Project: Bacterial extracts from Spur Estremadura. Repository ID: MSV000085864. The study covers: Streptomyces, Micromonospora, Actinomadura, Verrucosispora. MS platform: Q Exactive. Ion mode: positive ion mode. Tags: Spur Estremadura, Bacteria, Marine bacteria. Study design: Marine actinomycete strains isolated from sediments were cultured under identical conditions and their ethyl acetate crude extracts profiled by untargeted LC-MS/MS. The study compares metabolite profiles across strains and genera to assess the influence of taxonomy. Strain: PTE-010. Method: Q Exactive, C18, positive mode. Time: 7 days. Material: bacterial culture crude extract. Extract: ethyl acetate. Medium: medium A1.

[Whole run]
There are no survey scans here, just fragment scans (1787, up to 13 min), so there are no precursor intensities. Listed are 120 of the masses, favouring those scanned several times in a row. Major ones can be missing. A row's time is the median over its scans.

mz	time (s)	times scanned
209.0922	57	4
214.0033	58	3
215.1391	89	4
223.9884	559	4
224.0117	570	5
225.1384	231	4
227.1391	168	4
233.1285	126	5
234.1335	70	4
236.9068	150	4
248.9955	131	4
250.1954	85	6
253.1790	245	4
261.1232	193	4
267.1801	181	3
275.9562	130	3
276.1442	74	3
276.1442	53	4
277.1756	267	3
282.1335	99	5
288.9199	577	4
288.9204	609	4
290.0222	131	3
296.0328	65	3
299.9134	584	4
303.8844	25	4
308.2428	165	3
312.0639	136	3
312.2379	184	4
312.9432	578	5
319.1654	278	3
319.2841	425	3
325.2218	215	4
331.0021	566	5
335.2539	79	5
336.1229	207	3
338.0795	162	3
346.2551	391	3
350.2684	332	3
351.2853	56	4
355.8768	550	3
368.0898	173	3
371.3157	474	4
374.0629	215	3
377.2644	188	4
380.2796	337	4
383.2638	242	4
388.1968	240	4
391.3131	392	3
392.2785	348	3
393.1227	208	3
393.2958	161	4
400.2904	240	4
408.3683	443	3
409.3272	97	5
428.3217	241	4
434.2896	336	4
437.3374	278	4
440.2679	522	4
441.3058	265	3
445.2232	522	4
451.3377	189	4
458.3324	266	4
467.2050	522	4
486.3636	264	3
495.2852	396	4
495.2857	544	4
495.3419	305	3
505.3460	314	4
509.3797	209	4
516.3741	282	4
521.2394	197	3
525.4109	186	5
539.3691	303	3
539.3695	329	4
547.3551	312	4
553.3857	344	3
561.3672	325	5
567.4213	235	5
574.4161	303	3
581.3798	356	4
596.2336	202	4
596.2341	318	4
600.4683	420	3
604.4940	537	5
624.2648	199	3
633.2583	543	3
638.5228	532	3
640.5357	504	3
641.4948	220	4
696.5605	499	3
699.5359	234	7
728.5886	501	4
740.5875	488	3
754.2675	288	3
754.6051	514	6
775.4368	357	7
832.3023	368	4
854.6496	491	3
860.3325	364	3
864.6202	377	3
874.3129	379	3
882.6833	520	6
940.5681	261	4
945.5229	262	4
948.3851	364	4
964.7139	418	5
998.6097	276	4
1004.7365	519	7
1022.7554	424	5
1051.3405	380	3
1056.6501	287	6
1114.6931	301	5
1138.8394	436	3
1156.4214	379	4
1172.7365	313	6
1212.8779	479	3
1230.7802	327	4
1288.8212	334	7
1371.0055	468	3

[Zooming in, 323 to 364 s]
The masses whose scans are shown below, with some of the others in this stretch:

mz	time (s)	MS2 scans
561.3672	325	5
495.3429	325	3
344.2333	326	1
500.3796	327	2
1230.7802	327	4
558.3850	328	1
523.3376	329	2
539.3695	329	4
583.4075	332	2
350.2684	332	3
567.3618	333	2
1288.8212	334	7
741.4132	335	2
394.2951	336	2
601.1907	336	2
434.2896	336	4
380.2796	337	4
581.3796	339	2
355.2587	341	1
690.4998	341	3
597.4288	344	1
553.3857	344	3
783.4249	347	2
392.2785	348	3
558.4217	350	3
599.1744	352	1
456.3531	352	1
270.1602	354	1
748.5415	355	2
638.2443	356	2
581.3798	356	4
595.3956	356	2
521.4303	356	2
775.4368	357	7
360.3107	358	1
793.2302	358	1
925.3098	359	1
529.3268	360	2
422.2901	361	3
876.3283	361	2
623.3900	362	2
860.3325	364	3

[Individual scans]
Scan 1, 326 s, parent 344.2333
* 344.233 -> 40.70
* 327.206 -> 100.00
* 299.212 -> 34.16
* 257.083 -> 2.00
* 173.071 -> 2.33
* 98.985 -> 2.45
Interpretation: Ion C20H30N3O2+, likely [M+H]+ of C20H29N3O2; structure open.
Peak assignments:
  m/z 299.212 C19H27N2O+ loss of CH3NO
  m/z 327.206 C20H27N2O2+ loss of NH3
  m/z 344.233 C20H30N3O2+ precursor

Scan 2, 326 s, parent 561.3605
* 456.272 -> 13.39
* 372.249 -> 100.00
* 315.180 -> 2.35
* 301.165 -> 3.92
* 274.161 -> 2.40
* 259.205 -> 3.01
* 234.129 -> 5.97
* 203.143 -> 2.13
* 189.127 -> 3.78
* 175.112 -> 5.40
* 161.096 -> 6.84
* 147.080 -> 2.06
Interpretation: Not annotated.

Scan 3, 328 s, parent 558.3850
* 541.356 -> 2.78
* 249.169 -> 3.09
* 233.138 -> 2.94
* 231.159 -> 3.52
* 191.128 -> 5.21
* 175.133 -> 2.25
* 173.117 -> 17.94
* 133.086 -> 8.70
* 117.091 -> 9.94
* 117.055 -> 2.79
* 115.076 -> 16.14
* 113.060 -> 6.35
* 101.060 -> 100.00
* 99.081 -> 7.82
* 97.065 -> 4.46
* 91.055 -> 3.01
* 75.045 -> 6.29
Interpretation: Fragments with one fitting formula: 101.060 C5H9O2+, 99.081 C6H11O+, 75.045 C3H7O2+. Ranked ion formulas (unconfirmed): C26H56NO11+, score 0.36.

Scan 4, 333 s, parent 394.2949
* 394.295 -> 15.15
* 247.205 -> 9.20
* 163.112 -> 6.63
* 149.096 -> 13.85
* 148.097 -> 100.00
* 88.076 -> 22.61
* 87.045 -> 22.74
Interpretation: Best ion formula, uncertain: C23H40NO4+.
Peak assignments:
  m/z 87.045 C4H7O2+
  m/z 88.076 C4H10NO+
  m/z 148.097 C6H14NO3+
  m/z 149.096 C10H13O+
  m/z 163.112 C11H15O+
  m/z 247.205 C17H27O+
  m/z 394.295 C23H40NO4+ precursor

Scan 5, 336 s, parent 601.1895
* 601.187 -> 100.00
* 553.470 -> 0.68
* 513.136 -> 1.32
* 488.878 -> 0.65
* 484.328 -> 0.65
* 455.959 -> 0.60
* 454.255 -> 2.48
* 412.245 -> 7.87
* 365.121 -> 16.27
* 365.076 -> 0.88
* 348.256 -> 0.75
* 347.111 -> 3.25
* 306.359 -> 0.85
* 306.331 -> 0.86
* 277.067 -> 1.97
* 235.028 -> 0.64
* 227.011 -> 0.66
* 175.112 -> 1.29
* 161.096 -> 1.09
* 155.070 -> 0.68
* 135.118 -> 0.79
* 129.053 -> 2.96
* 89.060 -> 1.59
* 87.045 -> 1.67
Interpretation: Best ion formula, uncertain: C28H34NaO13+. Another ion of the same compound would help confirm this.
Peak assignments:
  m/z 87.045 C4H7O2+
  m/z 89.060 C4H9O2+
  m/z 129.053 C4H10NaO3+
  m/z 135.118 C10H15+
  m/z 155.070 C8H11O3+
  m/z 161.096 C11H13O+
  m/z 175.112 C12H15O+
  m/z 277.067 C12H14NaO6+
  m/z 365.121 C16H22NaO8+
  m/z 513.136 C24H26NaO11+ loss of C4H8O2
  m/z 601.187 C28H34NaO13+ precursor

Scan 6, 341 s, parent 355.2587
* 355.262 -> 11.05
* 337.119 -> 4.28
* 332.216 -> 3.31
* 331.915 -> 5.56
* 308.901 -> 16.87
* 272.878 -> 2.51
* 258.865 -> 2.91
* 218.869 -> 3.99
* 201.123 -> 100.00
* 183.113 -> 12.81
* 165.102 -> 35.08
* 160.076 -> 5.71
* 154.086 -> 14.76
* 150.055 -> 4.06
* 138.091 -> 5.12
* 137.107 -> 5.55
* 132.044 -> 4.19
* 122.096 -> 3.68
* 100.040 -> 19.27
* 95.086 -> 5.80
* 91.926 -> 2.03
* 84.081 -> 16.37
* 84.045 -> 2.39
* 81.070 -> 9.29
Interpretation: Best ion formula, uncertain: C19H35N2O4+.
Peak assignments:
  m/z 81.070 C6H9+
  m/z 84.081 C5H10N+
  m/z 95.086 C7H11+
  m/z 100.040 C4H6NO2+
  m/z 132.044 C8H6NO+
  m/z 137.107 C8H13N2+
  m/z 138.091 C8H12NO+
  m/z 150.055 C8H8NO2+
  m/z 154.086 C8H12NO2+
  m/z 160.076 C10H10NO+
  m/z 165.102 C9H13N2O+
  m/z 183.113 C9H15N2O2+
  m/z 201.123 C9H17N2O3+
  m/z 355.262 C19H35N2O4+ precursor

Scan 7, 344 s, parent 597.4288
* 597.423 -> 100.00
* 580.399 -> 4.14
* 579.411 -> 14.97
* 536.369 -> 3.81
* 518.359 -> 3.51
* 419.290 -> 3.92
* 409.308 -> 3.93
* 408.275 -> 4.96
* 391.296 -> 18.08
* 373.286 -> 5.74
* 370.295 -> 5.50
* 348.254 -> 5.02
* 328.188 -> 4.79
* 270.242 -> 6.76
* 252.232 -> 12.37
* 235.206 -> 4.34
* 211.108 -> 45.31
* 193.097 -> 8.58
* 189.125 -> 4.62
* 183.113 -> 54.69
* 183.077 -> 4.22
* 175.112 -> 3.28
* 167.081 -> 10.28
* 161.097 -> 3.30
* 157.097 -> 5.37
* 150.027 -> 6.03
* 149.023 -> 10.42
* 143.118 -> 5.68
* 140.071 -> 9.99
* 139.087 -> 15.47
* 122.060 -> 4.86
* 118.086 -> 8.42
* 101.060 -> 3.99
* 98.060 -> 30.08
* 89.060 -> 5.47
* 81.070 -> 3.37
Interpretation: Fragments with one fitting formula: 143.118 C7H15N2O+, 118.086 C5H12NO2+, 101.060 C5H9O2+, 98.060 C5H8NO+, 89.060 C4H9O2+, 81.070 C6H9+. Ranked ion formulas (unconfirmed): C36H57N2O5+, score 0.24.

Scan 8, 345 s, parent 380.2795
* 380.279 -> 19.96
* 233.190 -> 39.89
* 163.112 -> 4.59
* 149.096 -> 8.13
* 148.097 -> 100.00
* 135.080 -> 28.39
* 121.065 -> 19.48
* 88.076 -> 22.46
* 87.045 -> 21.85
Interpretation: The ion is C22H38NO4+.
Peak assignments:
  m/z 87.045 C4H7O2+
  m/z 88.076 C4H10NO+
  m/z 121.065 C8H9O+
  m/z 135.080 C9H11O+
  m/z 148.097 C6H14NO3+
  m/z 149.096 C10H13O+
  m/z 163.112 C11H15O+
  m/z 233.190 C16H25O+
  m/z 380.279 C22H38NO4+ precursor

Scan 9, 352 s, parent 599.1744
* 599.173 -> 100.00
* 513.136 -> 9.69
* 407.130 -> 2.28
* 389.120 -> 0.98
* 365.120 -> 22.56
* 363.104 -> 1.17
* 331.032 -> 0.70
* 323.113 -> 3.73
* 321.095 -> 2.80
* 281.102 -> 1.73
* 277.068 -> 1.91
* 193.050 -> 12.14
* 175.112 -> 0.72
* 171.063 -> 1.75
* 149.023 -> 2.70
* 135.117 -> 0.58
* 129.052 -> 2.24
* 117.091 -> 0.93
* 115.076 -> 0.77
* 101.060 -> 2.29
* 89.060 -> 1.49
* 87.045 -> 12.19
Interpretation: Ion C28H32NaO13+, likely [M+Na]+ of C28H32O13; structure open. Class: Carboxylic acids and derivatives.
Peak assignments:
  m/z 87.045 C4H7O2+
  m/z 89.060 C4H9O2+
  m/z 101.060 C5H9O2+
  m/z 117.091 C6H13O2+
  m/z 129.052 C4H10NaO3+
  m/z 149.023 C8H5O3+
  m/z 171.063 C6H12NaO4+
  m/z 193.050 C10H9O4+
  m/z 277.068 C12H14NaO6+
  m/z 281.102 C14H17O6+
  m/z 321.095 C14H18NaO7+
  m/z 365.120 C16H22NaO8+
  m/z 389.120 C18H22NaO8+
  m/z 513.136 C24H26NaO11+ loss of C4H6O2
  m/z 599.173 C28H32NaO13+ precursor
Candidates for C28H32O13 [M+Na]+, with the chance of each:
  14% CC(=O)OCCOC(=O)c1ccccc1C(=O)OCCOCCOC(=O)c1ccccc1C(=O)OCCOCCO (in silico)
  86% none of these

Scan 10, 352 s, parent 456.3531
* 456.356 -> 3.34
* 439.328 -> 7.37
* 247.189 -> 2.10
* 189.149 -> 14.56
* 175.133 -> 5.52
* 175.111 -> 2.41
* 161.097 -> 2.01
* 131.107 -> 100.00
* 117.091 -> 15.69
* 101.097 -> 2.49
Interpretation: Ion C22H50NO8+, likely [M+NH4]+ of C22H46O8; structure open. Class: Organooxygen compounds.
Peak assignments:
  m/z 117.091 C6H13O2+
  m/z 131.107 C7H15O2+
  m/z 175.133 C9H19O3+
  m/z 189.149 C10H21O3+
  m/z 439.328 C22H47O8+ loss of NH3
  m/z 456.356 C22H50NO8+ precursor
Candidates for C22H46O8 [M+NH4]+, with the chance of each:
  23% COCC(C)OCC(C)OCC(C)OCC(C)OCC(C)OCC(C)OCC(C)O
  6% COC(C)COC(C)COC(C)COC(C)COC(C)COC(C)COC(C)CO
  3% CC(O)CCOC(C)COC(C)COC(C)COC(C)COC(C)COC(C)CO
  68% none of these

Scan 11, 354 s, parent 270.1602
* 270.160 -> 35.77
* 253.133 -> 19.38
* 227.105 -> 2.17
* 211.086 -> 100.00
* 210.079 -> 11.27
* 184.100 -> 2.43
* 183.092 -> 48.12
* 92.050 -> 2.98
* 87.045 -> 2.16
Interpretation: Ion C16H20N3O+, likely [M+H]+ of C16H19N3O; structure open.
Peak assignments:
  m/z 183.092 C12H11N2+ loss of C4H9NO
  m/z 210.079 C13H10N2O+•
  m/z 211.086 C13H11N2O+ loss of C3H9N
  m/z 253.133 C16H17N2O+ loss of NH3
  m/z 270.160 C16H20N3O+ precursor

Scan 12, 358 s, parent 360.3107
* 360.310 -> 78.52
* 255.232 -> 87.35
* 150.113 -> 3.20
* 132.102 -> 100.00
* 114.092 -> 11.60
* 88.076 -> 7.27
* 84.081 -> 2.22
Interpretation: Likely 2-[bis(2-hydroxyethyl)amino]ethyl tetradecanoate, CCCCCCCCCCCCCC(=O)OCCN(CCO)CCO or a close isomer (C20H41NO4, [M+H]+). Class: Fatty Acyls.
Peak assignments:
  m/z 88.076 C4H10NO+
  m/z 114.092 C6H12NO+
  m/z 132.102 C6H14NO2+
  m/z 255.232 C16H31O2+
  m/z 360.310 C20H42NO4+ precursor

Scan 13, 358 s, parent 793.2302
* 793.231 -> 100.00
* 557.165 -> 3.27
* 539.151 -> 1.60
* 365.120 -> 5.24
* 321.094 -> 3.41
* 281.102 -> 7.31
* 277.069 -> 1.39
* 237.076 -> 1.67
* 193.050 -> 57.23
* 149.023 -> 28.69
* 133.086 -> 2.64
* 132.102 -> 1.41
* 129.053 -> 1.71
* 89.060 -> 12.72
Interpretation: Ion C38H42NaO17+, likely [M+Na]+ of C38H42O17; structure open.
Peak assignments:
  m/z 89.060 C4H9O2+
  m/z 133.086 C6H13O3+
  m/z 149.023 C8H5O3+
  m/z 193.050 C10H9O4+
  m/z 281.102 C14H17O6+
  m/z 321.094 C14H18NaO7+
  m/z 365.120 C16H22NaO8+
  m/z 793.231 C38H42NaO17+ precursor

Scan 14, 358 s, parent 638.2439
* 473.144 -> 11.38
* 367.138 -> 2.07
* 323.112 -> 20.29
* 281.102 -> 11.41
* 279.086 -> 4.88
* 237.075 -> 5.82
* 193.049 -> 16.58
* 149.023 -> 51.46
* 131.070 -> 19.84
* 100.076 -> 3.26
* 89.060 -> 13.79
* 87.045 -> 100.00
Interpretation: Ion C30H40NO14+, likely [M+NH4]+ of C30H36O14; structure open.
Peak assignments:
  m/z 87.045 C4H7O2+
  m/z 89.060 C4H9O2+
  m/z 131.070 C6H11O3+
  m/z 149.023 C8H5O3+
  m/z 193.049 C10H9O4+
  m/z 237.075 C12H13O5+
  m/z 279.086 C14H15O6+
  m/z 281.102 C14H17O6+
  m/z 323.112 C16H19O7+
  m/z 473.144 C24H25O10+
Candidates for C30H36O14 [M+NH4]+, with the chance of each:
  15% CC(=O)OCCOCCOC(=O)c1ccccc1C(=O)OCCOCCOC(=O)c1ccccc1C(=O)OCCOCCO (in silico)
  85% none of these

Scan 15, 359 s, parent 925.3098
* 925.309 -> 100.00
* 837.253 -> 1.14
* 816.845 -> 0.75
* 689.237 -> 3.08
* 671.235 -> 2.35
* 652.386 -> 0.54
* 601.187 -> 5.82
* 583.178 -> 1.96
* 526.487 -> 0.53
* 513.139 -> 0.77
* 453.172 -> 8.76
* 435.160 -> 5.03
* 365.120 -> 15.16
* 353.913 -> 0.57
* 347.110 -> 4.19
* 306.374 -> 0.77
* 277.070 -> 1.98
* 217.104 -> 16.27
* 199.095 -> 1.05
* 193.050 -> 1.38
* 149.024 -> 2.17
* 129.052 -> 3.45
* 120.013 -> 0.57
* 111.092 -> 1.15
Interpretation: Ion C44H54NaO20+, likely [M+Na]+ of C44H54O20; structure open. Class: Benzene and substituted derivatives.
Peak assignments:
  m/z 129.052 C4H10NaO3+
  m/z 149.024 C8H5O3+
  m/z 193.050 C10H9O4+
  m/z 199.095 C8H16NaO4+
  m/z 217.104 C8H18NaO5+
  m/z 347.110 C16H20NaO7+
  m/z 601.187 C28H34NaO13+
  m/z 689.237 C41H37O10+
  m/z 837.253 C40H46NaO18+ loss of C4H8O2
  m/z 925.309 C44H54NaO20+ precursor
Candidates for C44H54O20 [M+Na]+, with the chance of each:
  22% O=C(OCCOCCO)c1ccccc1C(=O)OCCOCCOC(=O)c1ccccc1C(=O)OCCOCCOC(=O)c1ccccc1C(=O)OCCOCCOCCOCCO (in silico)
  78% none of these

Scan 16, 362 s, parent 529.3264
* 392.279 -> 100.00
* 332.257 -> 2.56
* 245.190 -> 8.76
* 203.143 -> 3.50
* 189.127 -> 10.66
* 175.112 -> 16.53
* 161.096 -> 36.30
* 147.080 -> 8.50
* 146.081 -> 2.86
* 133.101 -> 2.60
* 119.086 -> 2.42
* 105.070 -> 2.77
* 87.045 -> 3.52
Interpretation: Ranked ion formulas (unconfirmed): C30H45N2O6+, score 0.15.

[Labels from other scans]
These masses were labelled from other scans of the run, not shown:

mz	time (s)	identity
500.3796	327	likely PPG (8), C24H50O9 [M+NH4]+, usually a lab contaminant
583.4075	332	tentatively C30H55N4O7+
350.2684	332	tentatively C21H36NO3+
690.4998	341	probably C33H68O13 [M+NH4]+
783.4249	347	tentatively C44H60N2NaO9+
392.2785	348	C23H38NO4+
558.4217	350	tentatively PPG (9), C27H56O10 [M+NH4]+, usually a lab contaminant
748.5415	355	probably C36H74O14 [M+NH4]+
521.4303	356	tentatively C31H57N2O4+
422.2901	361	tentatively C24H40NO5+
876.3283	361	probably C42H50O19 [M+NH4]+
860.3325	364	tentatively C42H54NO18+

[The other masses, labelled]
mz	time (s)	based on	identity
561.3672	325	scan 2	not assigned
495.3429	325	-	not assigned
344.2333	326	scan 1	probably C20H29N3O2 [M+H]+
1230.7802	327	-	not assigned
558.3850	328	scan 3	not assigned
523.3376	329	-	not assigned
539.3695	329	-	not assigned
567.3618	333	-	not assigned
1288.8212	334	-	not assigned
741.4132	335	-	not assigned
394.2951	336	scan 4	tentatively C23H40NO4+
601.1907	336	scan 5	tentatively C28H34NaO13+
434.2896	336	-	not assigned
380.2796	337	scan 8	C22H38NO4+
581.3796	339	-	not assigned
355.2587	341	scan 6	tentatively C19H35N2O4+
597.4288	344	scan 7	not assigned
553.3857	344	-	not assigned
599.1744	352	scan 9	probably C28H32O13 [M+Na]+
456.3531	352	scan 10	probably C22H46O8 [M+NH4]+
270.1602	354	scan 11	probably C16H19N3O [M+H]+
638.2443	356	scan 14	probably C30H36O14 [M+NH4]+
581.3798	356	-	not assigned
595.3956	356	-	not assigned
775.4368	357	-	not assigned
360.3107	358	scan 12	likely 2-[bis(2-hydroxyethyl)amino]ethyl tetradecanoate or an isomer, C20H41NO4 [M+H]+, usually a lab contaminant
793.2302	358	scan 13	probably C38H42O17 [M+Na]+
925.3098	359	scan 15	probably C44H54O20 [M+Na]+
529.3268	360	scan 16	not assigned
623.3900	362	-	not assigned